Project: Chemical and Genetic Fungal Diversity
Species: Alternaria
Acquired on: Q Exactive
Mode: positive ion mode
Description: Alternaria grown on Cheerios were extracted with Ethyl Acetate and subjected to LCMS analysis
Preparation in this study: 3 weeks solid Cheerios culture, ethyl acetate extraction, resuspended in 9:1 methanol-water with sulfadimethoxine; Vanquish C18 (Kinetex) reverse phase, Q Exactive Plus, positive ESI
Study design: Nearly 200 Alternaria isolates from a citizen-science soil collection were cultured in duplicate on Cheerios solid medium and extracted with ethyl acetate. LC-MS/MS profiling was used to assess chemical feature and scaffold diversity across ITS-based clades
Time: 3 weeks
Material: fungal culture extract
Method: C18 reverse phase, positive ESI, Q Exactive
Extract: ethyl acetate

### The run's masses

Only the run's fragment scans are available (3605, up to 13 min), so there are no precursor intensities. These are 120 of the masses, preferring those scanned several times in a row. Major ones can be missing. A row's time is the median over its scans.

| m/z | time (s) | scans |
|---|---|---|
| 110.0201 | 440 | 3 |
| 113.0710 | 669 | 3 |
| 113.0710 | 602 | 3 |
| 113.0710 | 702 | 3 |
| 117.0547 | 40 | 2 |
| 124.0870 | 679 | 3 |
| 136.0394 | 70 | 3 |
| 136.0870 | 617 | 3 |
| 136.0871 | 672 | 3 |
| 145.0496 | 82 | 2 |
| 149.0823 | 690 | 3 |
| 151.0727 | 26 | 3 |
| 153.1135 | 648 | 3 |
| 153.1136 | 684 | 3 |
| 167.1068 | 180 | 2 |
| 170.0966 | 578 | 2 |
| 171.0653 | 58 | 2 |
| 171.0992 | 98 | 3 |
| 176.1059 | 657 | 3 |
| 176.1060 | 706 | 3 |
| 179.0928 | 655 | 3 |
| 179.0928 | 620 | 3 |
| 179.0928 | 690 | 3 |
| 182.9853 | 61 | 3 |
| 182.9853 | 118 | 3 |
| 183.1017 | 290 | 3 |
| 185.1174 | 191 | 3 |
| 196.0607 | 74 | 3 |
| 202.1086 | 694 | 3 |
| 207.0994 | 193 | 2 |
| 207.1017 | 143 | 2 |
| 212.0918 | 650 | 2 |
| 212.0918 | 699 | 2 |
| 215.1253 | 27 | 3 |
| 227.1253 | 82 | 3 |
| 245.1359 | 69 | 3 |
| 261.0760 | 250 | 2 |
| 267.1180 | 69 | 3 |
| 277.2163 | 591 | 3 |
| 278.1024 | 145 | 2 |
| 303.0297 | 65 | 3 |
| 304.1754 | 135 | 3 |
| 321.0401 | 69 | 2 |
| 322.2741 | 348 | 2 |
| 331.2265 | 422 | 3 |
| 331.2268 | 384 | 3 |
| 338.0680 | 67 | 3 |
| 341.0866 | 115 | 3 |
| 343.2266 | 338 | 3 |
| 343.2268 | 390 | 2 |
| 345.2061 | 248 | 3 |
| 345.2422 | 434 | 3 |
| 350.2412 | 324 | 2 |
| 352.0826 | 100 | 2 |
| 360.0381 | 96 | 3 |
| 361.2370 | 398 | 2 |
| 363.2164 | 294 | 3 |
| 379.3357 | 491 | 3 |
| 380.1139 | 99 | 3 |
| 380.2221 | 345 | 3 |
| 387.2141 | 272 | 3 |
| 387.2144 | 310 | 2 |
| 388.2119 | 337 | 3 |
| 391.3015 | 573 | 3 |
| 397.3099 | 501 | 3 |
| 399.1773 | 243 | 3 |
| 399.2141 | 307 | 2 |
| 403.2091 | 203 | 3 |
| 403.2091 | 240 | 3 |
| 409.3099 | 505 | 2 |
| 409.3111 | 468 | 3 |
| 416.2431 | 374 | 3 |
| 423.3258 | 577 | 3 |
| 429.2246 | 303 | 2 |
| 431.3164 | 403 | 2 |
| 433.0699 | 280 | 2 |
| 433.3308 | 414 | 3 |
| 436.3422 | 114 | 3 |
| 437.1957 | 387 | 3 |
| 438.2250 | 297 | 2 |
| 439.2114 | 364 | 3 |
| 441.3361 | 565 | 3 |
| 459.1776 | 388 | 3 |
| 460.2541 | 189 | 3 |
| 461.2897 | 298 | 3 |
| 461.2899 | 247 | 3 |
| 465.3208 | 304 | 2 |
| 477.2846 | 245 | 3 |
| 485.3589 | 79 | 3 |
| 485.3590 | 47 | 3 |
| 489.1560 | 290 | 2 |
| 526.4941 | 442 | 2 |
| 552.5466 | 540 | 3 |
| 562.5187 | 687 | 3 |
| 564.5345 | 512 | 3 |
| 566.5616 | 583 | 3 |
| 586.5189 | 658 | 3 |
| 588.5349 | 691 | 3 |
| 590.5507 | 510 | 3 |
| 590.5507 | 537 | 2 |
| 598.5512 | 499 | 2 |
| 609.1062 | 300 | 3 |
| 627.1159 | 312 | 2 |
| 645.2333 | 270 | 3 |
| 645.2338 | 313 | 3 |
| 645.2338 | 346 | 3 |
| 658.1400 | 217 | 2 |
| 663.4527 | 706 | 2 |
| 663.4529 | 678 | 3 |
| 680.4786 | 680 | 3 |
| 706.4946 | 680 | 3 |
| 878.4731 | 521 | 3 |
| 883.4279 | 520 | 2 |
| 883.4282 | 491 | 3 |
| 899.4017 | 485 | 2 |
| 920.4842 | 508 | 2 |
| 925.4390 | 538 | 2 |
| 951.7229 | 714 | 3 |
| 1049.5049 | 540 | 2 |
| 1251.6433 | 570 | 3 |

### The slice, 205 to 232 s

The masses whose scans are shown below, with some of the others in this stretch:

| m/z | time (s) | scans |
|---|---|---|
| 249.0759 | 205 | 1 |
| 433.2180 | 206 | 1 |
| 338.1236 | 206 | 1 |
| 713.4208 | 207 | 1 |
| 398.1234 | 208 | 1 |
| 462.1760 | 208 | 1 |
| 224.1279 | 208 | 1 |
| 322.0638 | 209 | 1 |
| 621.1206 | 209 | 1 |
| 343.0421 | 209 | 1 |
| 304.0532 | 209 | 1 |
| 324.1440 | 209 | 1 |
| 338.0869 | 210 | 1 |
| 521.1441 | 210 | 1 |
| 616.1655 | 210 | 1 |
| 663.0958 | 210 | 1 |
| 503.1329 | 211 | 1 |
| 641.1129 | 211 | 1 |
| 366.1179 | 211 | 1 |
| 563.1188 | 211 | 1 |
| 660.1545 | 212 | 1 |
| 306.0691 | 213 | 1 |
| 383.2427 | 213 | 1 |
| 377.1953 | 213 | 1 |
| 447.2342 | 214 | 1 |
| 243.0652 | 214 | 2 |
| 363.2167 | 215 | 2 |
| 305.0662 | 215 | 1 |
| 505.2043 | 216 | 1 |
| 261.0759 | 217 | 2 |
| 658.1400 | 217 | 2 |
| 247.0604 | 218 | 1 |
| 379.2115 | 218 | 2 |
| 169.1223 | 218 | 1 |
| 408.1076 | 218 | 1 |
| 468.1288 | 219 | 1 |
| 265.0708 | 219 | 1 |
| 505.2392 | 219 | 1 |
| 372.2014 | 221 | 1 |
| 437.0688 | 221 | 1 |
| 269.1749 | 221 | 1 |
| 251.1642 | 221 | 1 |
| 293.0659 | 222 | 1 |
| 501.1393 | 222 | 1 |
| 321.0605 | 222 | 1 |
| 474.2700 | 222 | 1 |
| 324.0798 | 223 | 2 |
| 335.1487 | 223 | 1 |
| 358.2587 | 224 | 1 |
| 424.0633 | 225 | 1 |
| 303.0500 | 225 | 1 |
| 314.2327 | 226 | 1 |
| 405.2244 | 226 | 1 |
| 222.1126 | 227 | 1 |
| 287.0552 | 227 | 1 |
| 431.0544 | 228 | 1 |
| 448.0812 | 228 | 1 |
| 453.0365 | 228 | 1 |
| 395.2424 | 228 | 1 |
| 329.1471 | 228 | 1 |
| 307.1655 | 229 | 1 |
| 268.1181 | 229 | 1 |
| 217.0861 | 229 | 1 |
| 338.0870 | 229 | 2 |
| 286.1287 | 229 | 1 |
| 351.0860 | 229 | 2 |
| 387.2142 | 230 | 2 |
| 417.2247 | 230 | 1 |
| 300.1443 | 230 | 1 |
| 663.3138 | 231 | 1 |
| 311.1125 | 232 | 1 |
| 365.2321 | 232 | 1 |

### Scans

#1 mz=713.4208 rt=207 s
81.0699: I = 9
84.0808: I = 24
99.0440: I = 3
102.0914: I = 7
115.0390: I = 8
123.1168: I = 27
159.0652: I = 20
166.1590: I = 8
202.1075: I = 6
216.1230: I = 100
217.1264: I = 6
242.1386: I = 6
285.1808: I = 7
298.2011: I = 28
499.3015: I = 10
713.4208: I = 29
Ion formula probably C36H61N2O12+.
Peak formulas, by exact mass:
81.0699 = C6H9+
84.0808 = C5H10N+
102.0914 = C5H12NO+
115.0390 = C5H7O3+
123.1168 = C9H15+
159.0652 = C7H11O4+
166.1590 = C11H20N+
202.1075 = C9H16NO4+
216.1230 = C10H18NO4+
242.1386 = C12H20NO4+
285.1808 = C14H25N2O4+
298.2011 = C16H28NO4+
499.3015 = C25H43N2O8+
713.4208 = precursor

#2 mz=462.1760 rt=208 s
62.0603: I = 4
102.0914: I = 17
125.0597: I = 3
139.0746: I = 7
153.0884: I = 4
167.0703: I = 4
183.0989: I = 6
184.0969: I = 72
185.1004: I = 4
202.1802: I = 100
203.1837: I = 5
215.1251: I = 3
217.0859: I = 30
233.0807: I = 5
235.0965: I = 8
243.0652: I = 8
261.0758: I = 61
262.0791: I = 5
C23H28NO9+; most likely C23H27NO9 as [M+H]+. No structure assigned.
Peak formulas, by exact mass:
102.0914 = C5H12NO+
139.0746 = C8H11O2+
167.0703 = C9H11O3+
184.0969 = C9H14NO3+
217.0859 = C13H13O3+
233.0807 = C13H13O4+
235.0965 = C13H15O4+
243.0652 = C14H11O4+
261.0758 = C14H13O5+

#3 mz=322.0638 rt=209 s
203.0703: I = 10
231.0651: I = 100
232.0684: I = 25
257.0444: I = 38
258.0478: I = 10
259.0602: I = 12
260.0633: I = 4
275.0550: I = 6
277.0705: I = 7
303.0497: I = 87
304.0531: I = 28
Probably not a sample metabolite as such: calcium adduct ion, CaC10H20NO6S+.

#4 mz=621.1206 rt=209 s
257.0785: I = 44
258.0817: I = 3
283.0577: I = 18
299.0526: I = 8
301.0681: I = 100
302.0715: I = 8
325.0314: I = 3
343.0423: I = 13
Ion formula probably C29H26NaO14+. This ion alone may not settle the call.
Peak formulas, by exact mass:
257.0785 = C13H14NaO4+
283.0577 = C14H12NaO5+
299.0526 = C14H12NaO6+
301.0681 = C14H14NaO6+
343.0423 = C15H12NaO8+

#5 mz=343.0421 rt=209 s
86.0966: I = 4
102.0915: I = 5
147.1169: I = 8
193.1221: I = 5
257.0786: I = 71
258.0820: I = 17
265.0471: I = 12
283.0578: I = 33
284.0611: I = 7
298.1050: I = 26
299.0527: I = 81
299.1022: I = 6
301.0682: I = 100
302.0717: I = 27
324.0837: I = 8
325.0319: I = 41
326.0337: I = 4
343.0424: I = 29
C15H12NaO8+; most likely C15H12O8 as [M+Na]+. No structure assigned. Much of the strong signal is not assigned to this ion.

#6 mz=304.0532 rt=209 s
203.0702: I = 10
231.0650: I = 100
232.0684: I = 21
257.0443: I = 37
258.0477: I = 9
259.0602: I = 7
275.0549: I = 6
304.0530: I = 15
Ion formula probably C15H11O7+. What was isolated is the M+1 isotope of that ion.

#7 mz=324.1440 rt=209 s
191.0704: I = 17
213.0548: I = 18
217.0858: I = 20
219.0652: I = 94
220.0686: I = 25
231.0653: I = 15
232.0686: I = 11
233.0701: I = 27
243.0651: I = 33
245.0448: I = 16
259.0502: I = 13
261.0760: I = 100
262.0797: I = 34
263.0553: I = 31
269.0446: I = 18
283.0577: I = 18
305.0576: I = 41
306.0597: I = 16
Ion formula probably C16H22NO6+.
Peak formulas, by exact mass:
191.0704 = C11H11O3+ (C5H11NO3 lost)
213.0548 = C13H9O3+
217.0858 = C13H13O3+ (C3H9NO3 lost)
219.0652 = C12H11O4+ (C4H11NO2 lost)
231.0653 = C13H11O4+
243.0651 = C14H11O4+
261.0760 = C14H13O5+

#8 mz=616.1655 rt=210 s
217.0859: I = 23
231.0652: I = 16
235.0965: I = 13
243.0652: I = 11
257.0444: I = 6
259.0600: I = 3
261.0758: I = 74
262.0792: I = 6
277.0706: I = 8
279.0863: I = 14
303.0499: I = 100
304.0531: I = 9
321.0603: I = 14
C29H30NO14+; most likely C29H26O14 as [M+NH4]+. No structure assigned. This scan alone may not settle the call.
Peak formulas, by exact mass:
217.0859 = C13H13O3+
231.0652 = C13H11O4+
235.0965 = C13H15O4+
243.0652 = C14H11O4+
257.0444 = C14H9O5+
261.0758 = C14H13O5+
277.0706 = C14H13O6+
279.0863 = C14H15O6+
303.0499 = C15H11O7+
321.0603 = C15H13O8+

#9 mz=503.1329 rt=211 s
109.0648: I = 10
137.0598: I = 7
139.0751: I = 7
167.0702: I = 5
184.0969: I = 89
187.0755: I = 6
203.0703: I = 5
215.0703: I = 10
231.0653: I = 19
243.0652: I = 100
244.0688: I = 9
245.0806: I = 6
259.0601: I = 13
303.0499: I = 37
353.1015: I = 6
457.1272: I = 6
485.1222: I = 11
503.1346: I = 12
C28H23O9+; most likely C28H22O9 as [M+H]+. No structure assigned.
Peak formulas, by exact mass:
109.0648 = C7H9O+
137.0598 = C8H9O2+
139.0751 = C8H11O2+
167.0702 = C9H11O3+
187.0755 = C12H11O2+
203.0703 = C12H11O3+
215.0703 = C13H11O3+
231.0653 = C13H11O4+
243.0652 = C14H11O4+
245.0806 = C14H13O4+
259.0601 = C14H11O5+
303.0499 = C15H11O7+
353.1015 = C20H17O6+ (C8H6O3 lost)
457.1272 = C27H21O7+ (CH2O2 lost)
485.1222 = C28H21O8+ (H2O lost)
503.1346 = precursor

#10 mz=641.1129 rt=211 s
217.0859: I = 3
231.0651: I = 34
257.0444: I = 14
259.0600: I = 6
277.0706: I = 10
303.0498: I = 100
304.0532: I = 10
Ion formula probably C30H25O16+.
Peak formulas, by exact mass:
231.0651 = C13H11O4+
257.0444 = C14H9O5+
259.0600 = C14H11O5+
277.0706 = C14H13O6+
303.0498 = C15H11O7+

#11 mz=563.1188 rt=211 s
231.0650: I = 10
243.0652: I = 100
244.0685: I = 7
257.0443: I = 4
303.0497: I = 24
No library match. Formula candidates: C30H19N4O8+, score 0.11.

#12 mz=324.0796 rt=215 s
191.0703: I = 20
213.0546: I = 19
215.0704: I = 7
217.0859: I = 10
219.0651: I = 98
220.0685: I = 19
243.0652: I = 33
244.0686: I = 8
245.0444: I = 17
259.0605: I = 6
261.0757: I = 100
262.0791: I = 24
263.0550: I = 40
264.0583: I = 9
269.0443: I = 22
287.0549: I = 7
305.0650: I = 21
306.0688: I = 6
C15H15O8+; most likely C15H14O8 as [M+H]+. No structure assigned. What was isolated is the M+1 isotope of that ion.

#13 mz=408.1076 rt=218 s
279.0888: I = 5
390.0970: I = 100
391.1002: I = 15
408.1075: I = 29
Ion formula probably C22H18NO7+.
Peak formulas, by exact mass:
390.0970 = C22H16NO6+ (H2O lost)
408.1075 = precursor

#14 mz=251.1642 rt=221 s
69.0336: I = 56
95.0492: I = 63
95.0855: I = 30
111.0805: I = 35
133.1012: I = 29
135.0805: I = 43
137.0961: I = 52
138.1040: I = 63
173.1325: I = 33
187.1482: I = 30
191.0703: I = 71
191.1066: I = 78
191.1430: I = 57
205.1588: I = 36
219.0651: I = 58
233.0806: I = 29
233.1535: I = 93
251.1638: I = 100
C15H23O3+; most likely C15H22O3 as [M+H]+. No structure assigned.
Peak formulas, by exact mass:
69.0336 = C4H5O+ (C11H18O2 lost)
95.0492 = C6H7O+ (C9H16O2 lost)
95.0855 = C7H11+ (C8H12O3 lost)
111.0805 = C7H11O+ (C8H12O2 lost)
133.1012 = C10H13+ (C5H10O3 lost)
135.0805 = C9H11O+ (C6H12O2 lost)
137.0961 = C9H13O+ (C6H10O2 lost)
173.1325 = C13H17+ (C2H6O3 lost)
187.1482 = C14H19+ (CH2O2 + H2O lost)
191.1066 = C12H15O2+ (C3H8O lost)
191.1430 = C13H19O+ (C2H4O2 lost)
205.1588 = C14H21O+ (CH2O2 lost)
233.1535 = C15H21O2+ (H2O lost)
251.1638 = precursor

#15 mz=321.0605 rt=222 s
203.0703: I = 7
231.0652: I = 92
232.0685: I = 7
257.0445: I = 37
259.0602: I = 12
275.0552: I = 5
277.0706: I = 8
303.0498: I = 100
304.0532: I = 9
The ion is C15H13O8+. Class: Benzene and substituted derivatives.
Peak formulas, by exact mass:
203.0703 = C12H11O3+ (C3H2O5 lost)
231.0652 = C13H11O4+ (C2H2O4 lost)
257.0445 = C14H9O5+ (CH2O2 + H2O lost)
259.0602 = C14H11O5+ (CH2O3 lost)
275.0552 = C14H11O6+ (CH2O2 lost)
277.0706 = C14H13O6+ (CO2 lost)
303.0498 = C15H11O7+ (H2O lost)

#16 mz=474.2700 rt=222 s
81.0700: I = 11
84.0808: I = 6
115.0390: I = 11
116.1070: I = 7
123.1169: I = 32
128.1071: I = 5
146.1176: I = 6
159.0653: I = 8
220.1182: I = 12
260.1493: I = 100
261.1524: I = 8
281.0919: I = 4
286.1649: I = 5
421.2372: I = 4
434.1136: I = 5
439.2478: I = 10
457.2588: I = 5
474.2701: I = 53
C23H40NO9+; most likely C23H39NO9 as [M+H]+. No structure assigned.
Peak formulas, by exact mass:
81.0700 = C6H9+
84.0808 = C5H10N+
115.0390 = C5H7O3+
116.1070 = C6H14NO+
123.1169 = C9H15+
128.1071 = C7H14NO+
146.1176 = C7H16NO2+
159.0653 = C7H11O4+
220.1182 = C9H18NO5+
260.1493 = C12H22NO5+
286.1649 = C14H24NO5+ (C9H16O4 lost)
474.2701 = precursor
Chance of each structure for C23H39NO9 [M+H]+:
0.22 COC(=O)CCC(=O)OCCOCCN1C(C)(C)CC(OC(=O)CCC(=O)OC)CC1(C)C (in silico)
0.78 none of these

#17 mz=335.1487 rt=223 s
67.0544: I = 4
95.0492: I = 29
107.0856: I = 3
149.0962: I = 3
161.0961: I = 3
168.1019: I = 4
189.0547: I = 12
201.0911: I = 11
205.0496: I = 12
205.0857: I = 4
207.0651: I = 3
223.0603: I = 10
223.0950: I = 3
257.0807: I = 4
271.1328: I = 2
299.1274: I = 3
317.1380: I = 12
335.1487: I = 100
The ion is C18H23O6+.
Peak formulas, by exact mass:
67.0544 = C5H7+
95.0492 = C6H7O+
107.0856 = C8H11+
149.0962 = C10H13O+ (C8H10O5 lost)
161.0961 = C11H13O+ (C7H10O5 lost)
189.0547 = C11H9O3+ (C7H14O3 lost)
201.0911 = C13H13O2+ (C5H10O4 lost)
205.0496 = C11H9O4+ (C7H14O2 lost)
205.0857 = C12H13O3+ (C6H10O3 lost)
207.0651 = C11H11O4+ (C7H12O2 lost)
223.0603 = C11H11O5+ (C7H12O lost)
257.0807 = C15H13O4+
271.1328 = C17H19O3+ (CH2O2 + H2O lost)
299.1274 = C18H19O4+ (2 H2O lost)
317.1380 = C18H21O5+ (H2O lost)
335.1487 = precursor

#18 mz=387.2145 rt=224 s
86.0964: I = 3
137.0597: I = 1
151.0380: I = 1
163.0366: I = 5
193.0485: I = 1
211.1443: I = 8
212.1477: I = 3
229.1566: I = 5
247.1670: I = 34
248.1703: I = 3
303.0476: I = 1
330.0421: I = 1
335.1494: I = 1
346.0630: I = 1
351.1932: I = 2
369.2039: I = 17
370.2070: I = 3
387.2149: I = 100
C21H32NaO5+; most likely C21H32O5 as [M+Na]+. No structure assigned. Class: Prenol lipids.
Peak formulas, by exact mass:
163.0366 = C7H8NaO3+
229.1566 = C14H22NaO+ (C7H10O4 lost)
247.1670 = C14H24NaO2+ (C7H8O3 lost)
369.2039 = C21H30NaO4+ (H2O lost)
387.2149 = precursor

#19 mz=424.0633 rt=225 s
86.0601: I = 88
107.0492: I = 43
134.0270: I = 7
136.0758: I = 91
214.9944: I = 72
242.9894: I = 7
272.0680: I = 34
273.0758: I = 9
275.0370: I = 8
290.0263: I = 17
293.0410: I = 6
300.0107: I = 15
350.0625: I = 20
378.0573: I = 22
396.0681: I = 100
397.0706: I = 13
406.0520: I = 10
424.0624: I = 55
C17H18N3O6S2+; most likely C17H17N3O6S2 as [M+H]+. No structure assigned.
Peak formulas, by exact mass:
86.0601 = C4H8NO+
107.0492 = C7H7O+
134.0270 = C4H8NO2S+
136.0758 = C8H10NO+
290.0263 = C9H12N3O4S2+ (C8H6O2 lost)
293.0410 = C13H13N2O2S2+ (C4H5NO4 lost)
300.0107 = C10H10N3O4S2+ (C7H8O2 lost)
350.0625 = C15H16N3O3S2+ (C2H2O3 lost)
378.0573 = C16H16N3O4S2+ (CH2O2 lost)
396.0681 = C16H18N3O5S2+ (CO lost)
406.0520 = C17H16N3O5S2+ (H2O lost)
424.0624 = precursor

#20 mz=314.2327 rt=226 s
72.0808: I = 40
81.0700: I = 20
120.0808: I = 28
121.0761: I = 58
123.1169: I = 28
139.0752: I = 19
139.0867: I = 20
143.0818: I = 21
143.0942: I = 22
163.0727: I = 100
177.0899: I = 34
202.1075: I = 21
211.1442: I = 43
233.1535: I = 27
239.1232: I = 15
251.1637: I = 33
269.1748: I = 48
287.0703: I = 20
Ion formula probably C17H32NO4+.

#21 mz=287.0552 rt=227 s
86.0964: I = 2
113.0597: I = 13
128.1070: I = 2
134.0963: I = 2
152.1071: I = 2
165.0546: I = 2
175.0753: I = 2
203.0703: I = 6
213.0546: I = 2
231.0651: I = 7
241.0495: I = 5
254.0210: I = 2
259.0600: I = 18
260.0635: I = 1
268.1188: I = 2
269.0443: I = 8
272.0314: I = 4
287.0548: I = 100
Level 4: C15H11O6+.
Peak formulas, by exact mass:
203.0703 = C12H11O3+ (C3O3 lost)
213.0546 = C13H9O3+ (C2H2O3 lost)
231.0651 = C13H11O4+ (C2O2 lost)
241.0495 = C14H9O4+ (CH2O2 lost)
259.0600 = C14H11O5+ (CO lost)
269.0443 = C15H9O5+ (H2O lost)
272.0314 = C14H8O6+•
287.0548 = precursor

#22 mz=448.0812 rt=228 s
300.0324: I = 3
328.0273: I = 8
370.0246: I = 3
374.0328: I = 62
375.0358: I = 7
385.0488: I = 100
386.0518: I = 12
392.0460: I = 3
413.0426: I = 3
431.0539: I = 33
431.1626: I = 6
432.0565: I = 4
Ion formula probably C19H18N3O8S+. This ion alone may not settle the call.
Peak formulas, by exact mass:
328.0273 = C16H10NO5S+ (C3H8N2O3 lost)
374.0328 = C17H12NO7S+ (C2H6N2O lost)
385.0488 = C18H13N2O6S+ (CH5NO2 lost)
431.0539 = C19H15N2O8S+ (NH3 lost)

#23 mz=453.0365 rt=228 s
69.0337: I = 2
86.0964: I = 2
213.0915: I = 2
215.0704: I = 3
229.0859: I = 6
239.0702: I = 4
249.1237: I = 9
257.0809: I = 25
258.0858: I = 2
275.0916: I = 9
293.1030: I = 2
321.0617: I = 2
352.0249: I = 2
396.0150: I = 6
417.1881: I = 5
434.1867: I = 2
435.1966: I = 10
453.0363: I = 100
C19H14N2NaO8S+; most likely C19H14N2O8S as [M+Na]+. No structure assigned. This ion alone may not settle the call.
Peak formulas, by exact mass:
69.0337 = C4H5O+
215.0704 = C13H11O3+
239.0702 = C15H11O3+
257.0809 = C15H13O4+ (C4HN2NaO4S lost)
275.0916 = C16H14NNaO2+•
352.0249 = C16H11NNaO5S+ (C3H3NO3 lost)
396.0150 = C17H11NNaO7S+ (C2H3NO lost)
453.0363 = precursor

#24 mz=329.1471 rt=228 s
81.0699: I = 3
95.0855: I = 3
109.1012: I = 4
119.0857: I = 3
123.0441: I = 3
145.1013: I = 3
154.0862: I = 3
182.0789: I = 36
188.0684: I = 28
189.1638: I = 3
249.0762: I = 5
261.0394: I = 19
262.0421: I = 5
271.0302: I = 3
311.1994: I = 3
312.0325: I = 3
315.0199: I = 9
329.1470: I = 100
C16H22N2NaO4+; most likely C16H22N2O4 as [M+Na]+. No structure assigned.
Peak formulas, by exact mass:
81.0699 = C6H9+
95.0855 = C7H11+
109.1012 = C8H13+
119.0857 = C9H11+
123.0441 = C7H7O2+
145.1013 = C11H13+ (C5H9N2NaO4 lost)
154.0862 = C8H12NO2+ (C8H10NNaO2 lost)
182.0789 = C7H13NNaO3+ (C9H9NO lost)
188.0684 = C9H11NNaO2+ (C7H11NO2 lost)
189.1638 = C14H21+ (C2HN2NaO4 lost)
329.1470 = precursor

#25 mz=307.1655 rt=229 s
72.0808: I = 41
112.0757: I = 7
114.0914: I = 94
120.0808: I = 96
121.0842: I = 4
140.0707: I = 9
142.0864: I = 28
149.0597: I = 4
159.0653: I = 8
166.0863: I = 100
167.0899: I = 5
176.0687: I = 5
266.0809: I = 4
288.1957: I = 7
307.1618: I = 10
Elutes with scan 24, and the two masses fit one molecule, C16H22N2O4, as [M+Na]+ there and [M+H]+ here. [M+H]+ of C16H22N2O4; a weak lead is Acetyl-valyl-phenylalanine, CC(=O)NC(C(=O)NC(Cc1ccccc1)C(=O)O)C(C)C or something close to it. Class: Carboxylic acids and derivatives.
Peak formulas, by exact mass:
72.0808 = C4H10N+
112.0757 = C6H10NO+ (C10H13NO3 lost)
114.0914 = C6H12NO+ (C10H11NO3 lost)
120.0808 = C8H10N+ (C8H13NO4 lost)
140.0707 = C7H10NO2+ (C9H13NO2 lost)
142.0864 = C7H12NO2+ (C9H11NO2 lost)
159.0653 = C7H11O4+ (C9H12N2 lost)
166.0863 = C9H12NO2+ (C7H11NO2 lost)
307.1618 = precursor

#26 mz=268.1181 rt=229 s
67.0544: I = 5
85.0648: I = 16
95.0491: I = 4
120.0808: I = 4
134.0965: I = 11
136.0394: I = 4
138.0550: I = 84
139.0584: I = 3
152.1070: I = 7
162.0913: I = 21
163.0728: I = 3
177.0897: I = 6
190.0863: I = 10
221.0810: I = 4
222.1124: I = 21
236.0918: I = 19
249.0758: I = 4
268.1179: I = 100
Ion formula probably C13H18NO5+.
Peak formulas, by exact mass:
67.0544 = C5H7+
85.0648 = C5H9O+ (C8H9NO4 lost)
95.0491 = C6H7O+ (C7H11NO4 lost)
120.0808 = C8H10N+ (C5H8O5 lost)
134.0965 = C9H12N+ (C4H6O5 lost)
136.0394 = C7H6NO2+ (C6H12O3 lost)
138.0550 = C7H8NO2+ (C6H10O3 lost)
152.1070 = C9H14NO+ (C4H4O4 lost)
162.0913 = C10H12NO+ (C3H6O4 lost)
190.0863 = C11H12NO2+ (C2H6O3 lost)
221.0810 = C12H13O4+ (CH5NO lost)
222.1124 = C12H16NO3+ (CH2O2 lost)
236.0918 = C12H14NO4+ (CH4O lost)
268.1179 = precursor

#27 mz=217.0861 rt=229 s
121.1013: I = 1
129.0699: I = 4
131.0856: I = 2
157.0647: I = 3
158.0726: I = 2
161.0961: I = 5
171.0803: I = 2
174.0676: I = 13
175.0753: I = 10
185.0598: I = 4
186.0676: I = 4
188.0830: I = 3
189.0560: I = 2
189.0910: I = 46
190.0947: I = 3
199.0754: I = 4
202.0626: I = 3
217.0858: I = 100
The ion is C13H13O3+.
Peak formulas, by exact mass:
129.0699 = C10H9+ (C3H4O3 lost)
157.0647 = C11H9O+ (C2H4O2 lost)
161.0961 = C11H13O+ (C2O2 lost)
171.0803 = C12H11O+ (CH2O2 lost)
174.0676 = C11H10O2+•
175.0753 = C11H11O2+ (C2H2O lost)
185.0598 = C12H9O2+ (CH4O lost)
189.0910 = C12H13O2+ (CO lost)
199.0754 = C13H11O2+ (H2O lost)
217.0858 = precursor

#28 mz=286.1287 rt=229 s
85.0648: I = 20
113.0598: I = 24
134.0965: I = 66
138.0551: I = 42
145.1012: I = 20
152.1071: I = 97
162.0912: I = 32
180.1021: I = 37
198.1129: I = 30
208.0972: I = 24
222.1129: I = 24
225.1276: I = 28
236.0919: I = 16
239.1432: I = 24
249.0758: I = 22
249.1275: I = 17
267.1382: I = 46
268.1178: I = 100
Ion formula probably C13H20NO6+.
Peak formulas, by exact mass:
85.0648 = C5H9O+
113.0598 = C6H9O2+ (C7H11NO4 lost)
134.0965 = C9H12N+ (C4H8O6 lost)
138.0551 = C7H8NO2+ (C6H12O4 lost)
145.1012 = C11H13+ (C2H7NO6 lost)
152.1071 = C9H14NO+ (C4H6O5 lost)
162.0912 = C10H12NO+ (C3H8O5 lost)
180.1021 = C10H14NO2+ (C3H6O4 lost)
198.1129 = C10H16NO3+ (C3H4O3 lost)
208.0972 = C11H14NO3+ (C2H6O3 lost)
222.1129 = C12H16NO3+ (CH2O2 + H2O lost)
236.0919 = C12H14NO4+
268.1178 = C13H18NO5+ (H2O lost)

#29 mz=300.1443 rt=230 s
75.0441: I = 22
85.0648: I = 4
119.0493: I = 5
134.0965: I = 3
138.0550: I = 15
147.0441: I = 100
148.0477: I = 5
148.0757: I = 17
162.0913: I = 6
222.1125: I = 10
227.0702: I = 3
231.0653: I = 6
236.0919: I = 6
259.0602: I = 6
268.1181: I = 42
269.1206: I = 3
C14H22NO6+; most likely C14H21NO6 as [M+H]+. No structure assigned.
Peak formulas, by exact mass:
75.0441 = C3H7O2+
119.0493 = C8H7O+ (C6H15NO5 lost)
138.0550 = C7H8NO2+ (C7H14O4 lost)
147.0441 = C9H7O2+
148.0757 = C9H10NO+ (C5H12O5 lost)
162.0913 = C10H12NO+ (C4H10O5 lost)
222.1125 = C12H16NO3+ (C2H6O3 lost)
236.0919 = C12H14NO4+
268.1181 = C13H18NO5+ (CH4O lost)

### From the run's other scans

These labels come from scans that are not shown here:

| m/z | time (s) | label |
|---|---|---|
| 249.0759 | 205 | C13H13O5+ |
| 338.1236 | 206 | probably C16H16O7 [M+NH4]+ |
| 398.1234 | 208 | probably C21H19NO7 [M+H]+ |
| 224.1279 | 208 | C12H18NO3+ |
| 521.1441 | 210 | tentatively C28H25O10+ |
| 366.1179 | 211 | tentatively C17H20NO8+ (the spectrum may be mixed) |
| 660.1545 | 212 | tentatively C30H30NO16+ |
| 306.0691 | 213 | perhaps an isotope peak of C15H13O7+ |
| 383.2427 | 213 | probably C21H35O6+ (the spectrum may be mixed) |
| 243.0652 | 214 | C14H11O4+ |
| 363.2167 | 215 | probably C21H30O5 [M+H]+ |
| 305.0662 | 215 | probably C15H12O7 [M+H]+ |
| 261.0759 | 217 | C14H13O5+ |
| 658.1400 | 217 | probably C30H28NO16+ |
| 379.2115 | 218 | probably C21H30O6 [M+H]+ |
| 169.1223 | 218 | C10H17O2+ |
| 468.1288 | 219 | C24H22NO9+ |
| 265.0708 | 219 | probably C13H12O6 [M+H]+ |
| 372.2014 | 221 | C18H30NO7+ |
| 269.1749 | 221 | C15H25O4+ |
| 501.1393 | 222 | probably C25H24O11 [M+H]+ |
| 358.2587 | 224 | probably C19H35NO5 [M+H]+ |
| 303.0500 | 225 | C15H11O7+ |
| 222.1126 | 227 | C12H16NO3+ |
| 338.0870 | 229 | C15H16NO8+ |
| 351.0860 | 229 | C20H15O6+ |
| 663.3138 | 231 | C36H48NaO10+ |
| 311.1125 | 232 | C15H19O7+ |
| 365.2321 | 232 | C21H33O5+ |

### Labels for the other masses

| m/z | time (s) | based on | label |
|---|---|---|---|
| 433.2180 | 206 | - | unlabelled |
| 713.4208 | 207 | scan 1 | tentatively C36H61N2O12+ |
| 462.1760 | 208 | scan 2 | probably C23H27NO9 [M+H]+ |
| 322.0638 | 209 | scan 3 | probably a calcium adduct ion |
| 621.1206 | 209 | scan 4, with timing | probably [M+Na]+ of the molecule that gives 616.1655 (C29H26O14) |
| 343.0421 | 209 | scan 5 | probably C15H12O8 [M+Na]+ (the spectrum may be mixed) |
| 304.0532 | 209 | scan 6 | perhaps an isotope peak of C15H11O7+ |
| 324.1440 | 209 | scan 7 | tentatively C16H22NO6+ |
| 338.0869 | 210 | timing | probably [M+NH4]+ of the molecule that gives 343.0421 (C15H12O8) |
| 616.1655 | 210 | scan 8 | probably C29H26O14 [M+NH4]+ |
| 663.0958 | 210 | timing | probably [2M+Na]+ of the molecule that gives 343.0421 (C15H12O8) |
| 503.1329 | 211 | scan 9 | probably C28H22O9 [M+H]+ |
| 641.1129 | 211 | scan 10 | tentatively C30H25O16+ |
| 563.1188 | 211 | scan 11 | unlabelled |
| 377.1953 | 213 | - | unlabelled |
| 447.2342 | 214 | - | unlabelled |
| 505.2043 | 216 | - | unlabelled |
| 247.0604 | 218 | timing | probably [M+H-H2O]+ of the molecule that gives 265.0708 (C13H12O6) |
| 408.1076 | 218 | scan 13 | tentatively C22H18NO7+ |
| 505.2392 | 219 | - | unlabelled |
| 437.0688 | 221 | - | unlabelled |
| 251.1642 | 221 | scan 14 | probably C15H22O3 [M+H]+ |
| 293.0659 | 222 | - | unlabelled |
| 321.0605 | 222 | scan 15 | C15H13O8+ |
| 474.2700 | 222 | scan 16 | probably C23H39NO9 [M+H]+ |
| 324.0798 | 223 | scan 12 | perhaps an isotope peak of C15H15O8+ |
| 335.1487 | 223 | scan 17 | C18H23O6+ |
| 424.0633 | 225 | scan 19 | probably C17H17N3O6S2 [M+H]+ |
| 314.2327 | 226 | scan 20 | tentatively C17H32NO4+ |
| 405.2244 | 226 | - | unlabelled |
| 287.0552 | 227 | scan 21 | C15H11O6+ |
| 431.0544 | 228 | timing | probably [M+H]+ of the molecule that gives 453.0365 (C19H14N2O8S) |
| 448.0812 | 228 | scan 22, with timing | probably [M+NH4]+ of the molecule that gives 453.0365 (C19H14N2O8S) |
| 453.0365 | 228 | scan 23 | probably C19H14N2O8S [M+Na]+ |
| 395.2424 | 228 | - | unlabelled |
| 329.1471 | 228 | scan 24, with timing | probably [M+Na]+ of the molecule that gives 307.1655 (tentatively Acetyl-valyl-phenylalanine or an isomer) |
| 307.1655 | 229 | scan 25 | tentatively Acetyl-valyl-phenylalanine or an isomer, C16H22N2O4 [M+H]+ |
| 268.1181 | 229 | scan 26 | tentatively C13H18NO5+ |
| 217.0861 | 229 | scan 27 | C13H13O3+ |
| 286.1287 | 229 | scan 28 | tentatively C13H20NO6+ |
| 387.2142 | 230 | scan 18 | probably C21H32O5 [M+Na]+ |
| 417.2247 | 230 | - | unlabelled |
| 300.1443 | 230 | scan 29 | probably C14H21NO6 [M+H]+ |

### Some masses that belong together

- At 209 s, 3 masses probably come from one molecule, C15H12O8: 343.0421 [M+Na]+, 338.0869 [M+NH4]+ and 663.0958 [2M+Na]+.
- At 210 s, 2 masses probably come from one molecule, C29H26O14: 616.1655 [M+NH4]+ and 621.1206 [M+Na]+.
- At 219 s, 2 masses probably come from one molecule, C13H12O6: 265.0708 [M+H]+ and 247.0604 [M+H-H2O]+.
- At 228 s, 3 masses probably come from one molecule, C19H14N2O8S: 453.0365 [M+Na]+, 431.0544 [M+H]+ and 448.0812 [M+NH4]+.
- At 229 s, 2 masses probably come from one molecule, tentatively Acetyl-valyl-phenylalanine or an isomer (C16H22N2O4): 307.1655 [M+H]+ and 329.1471 [M+Na]+.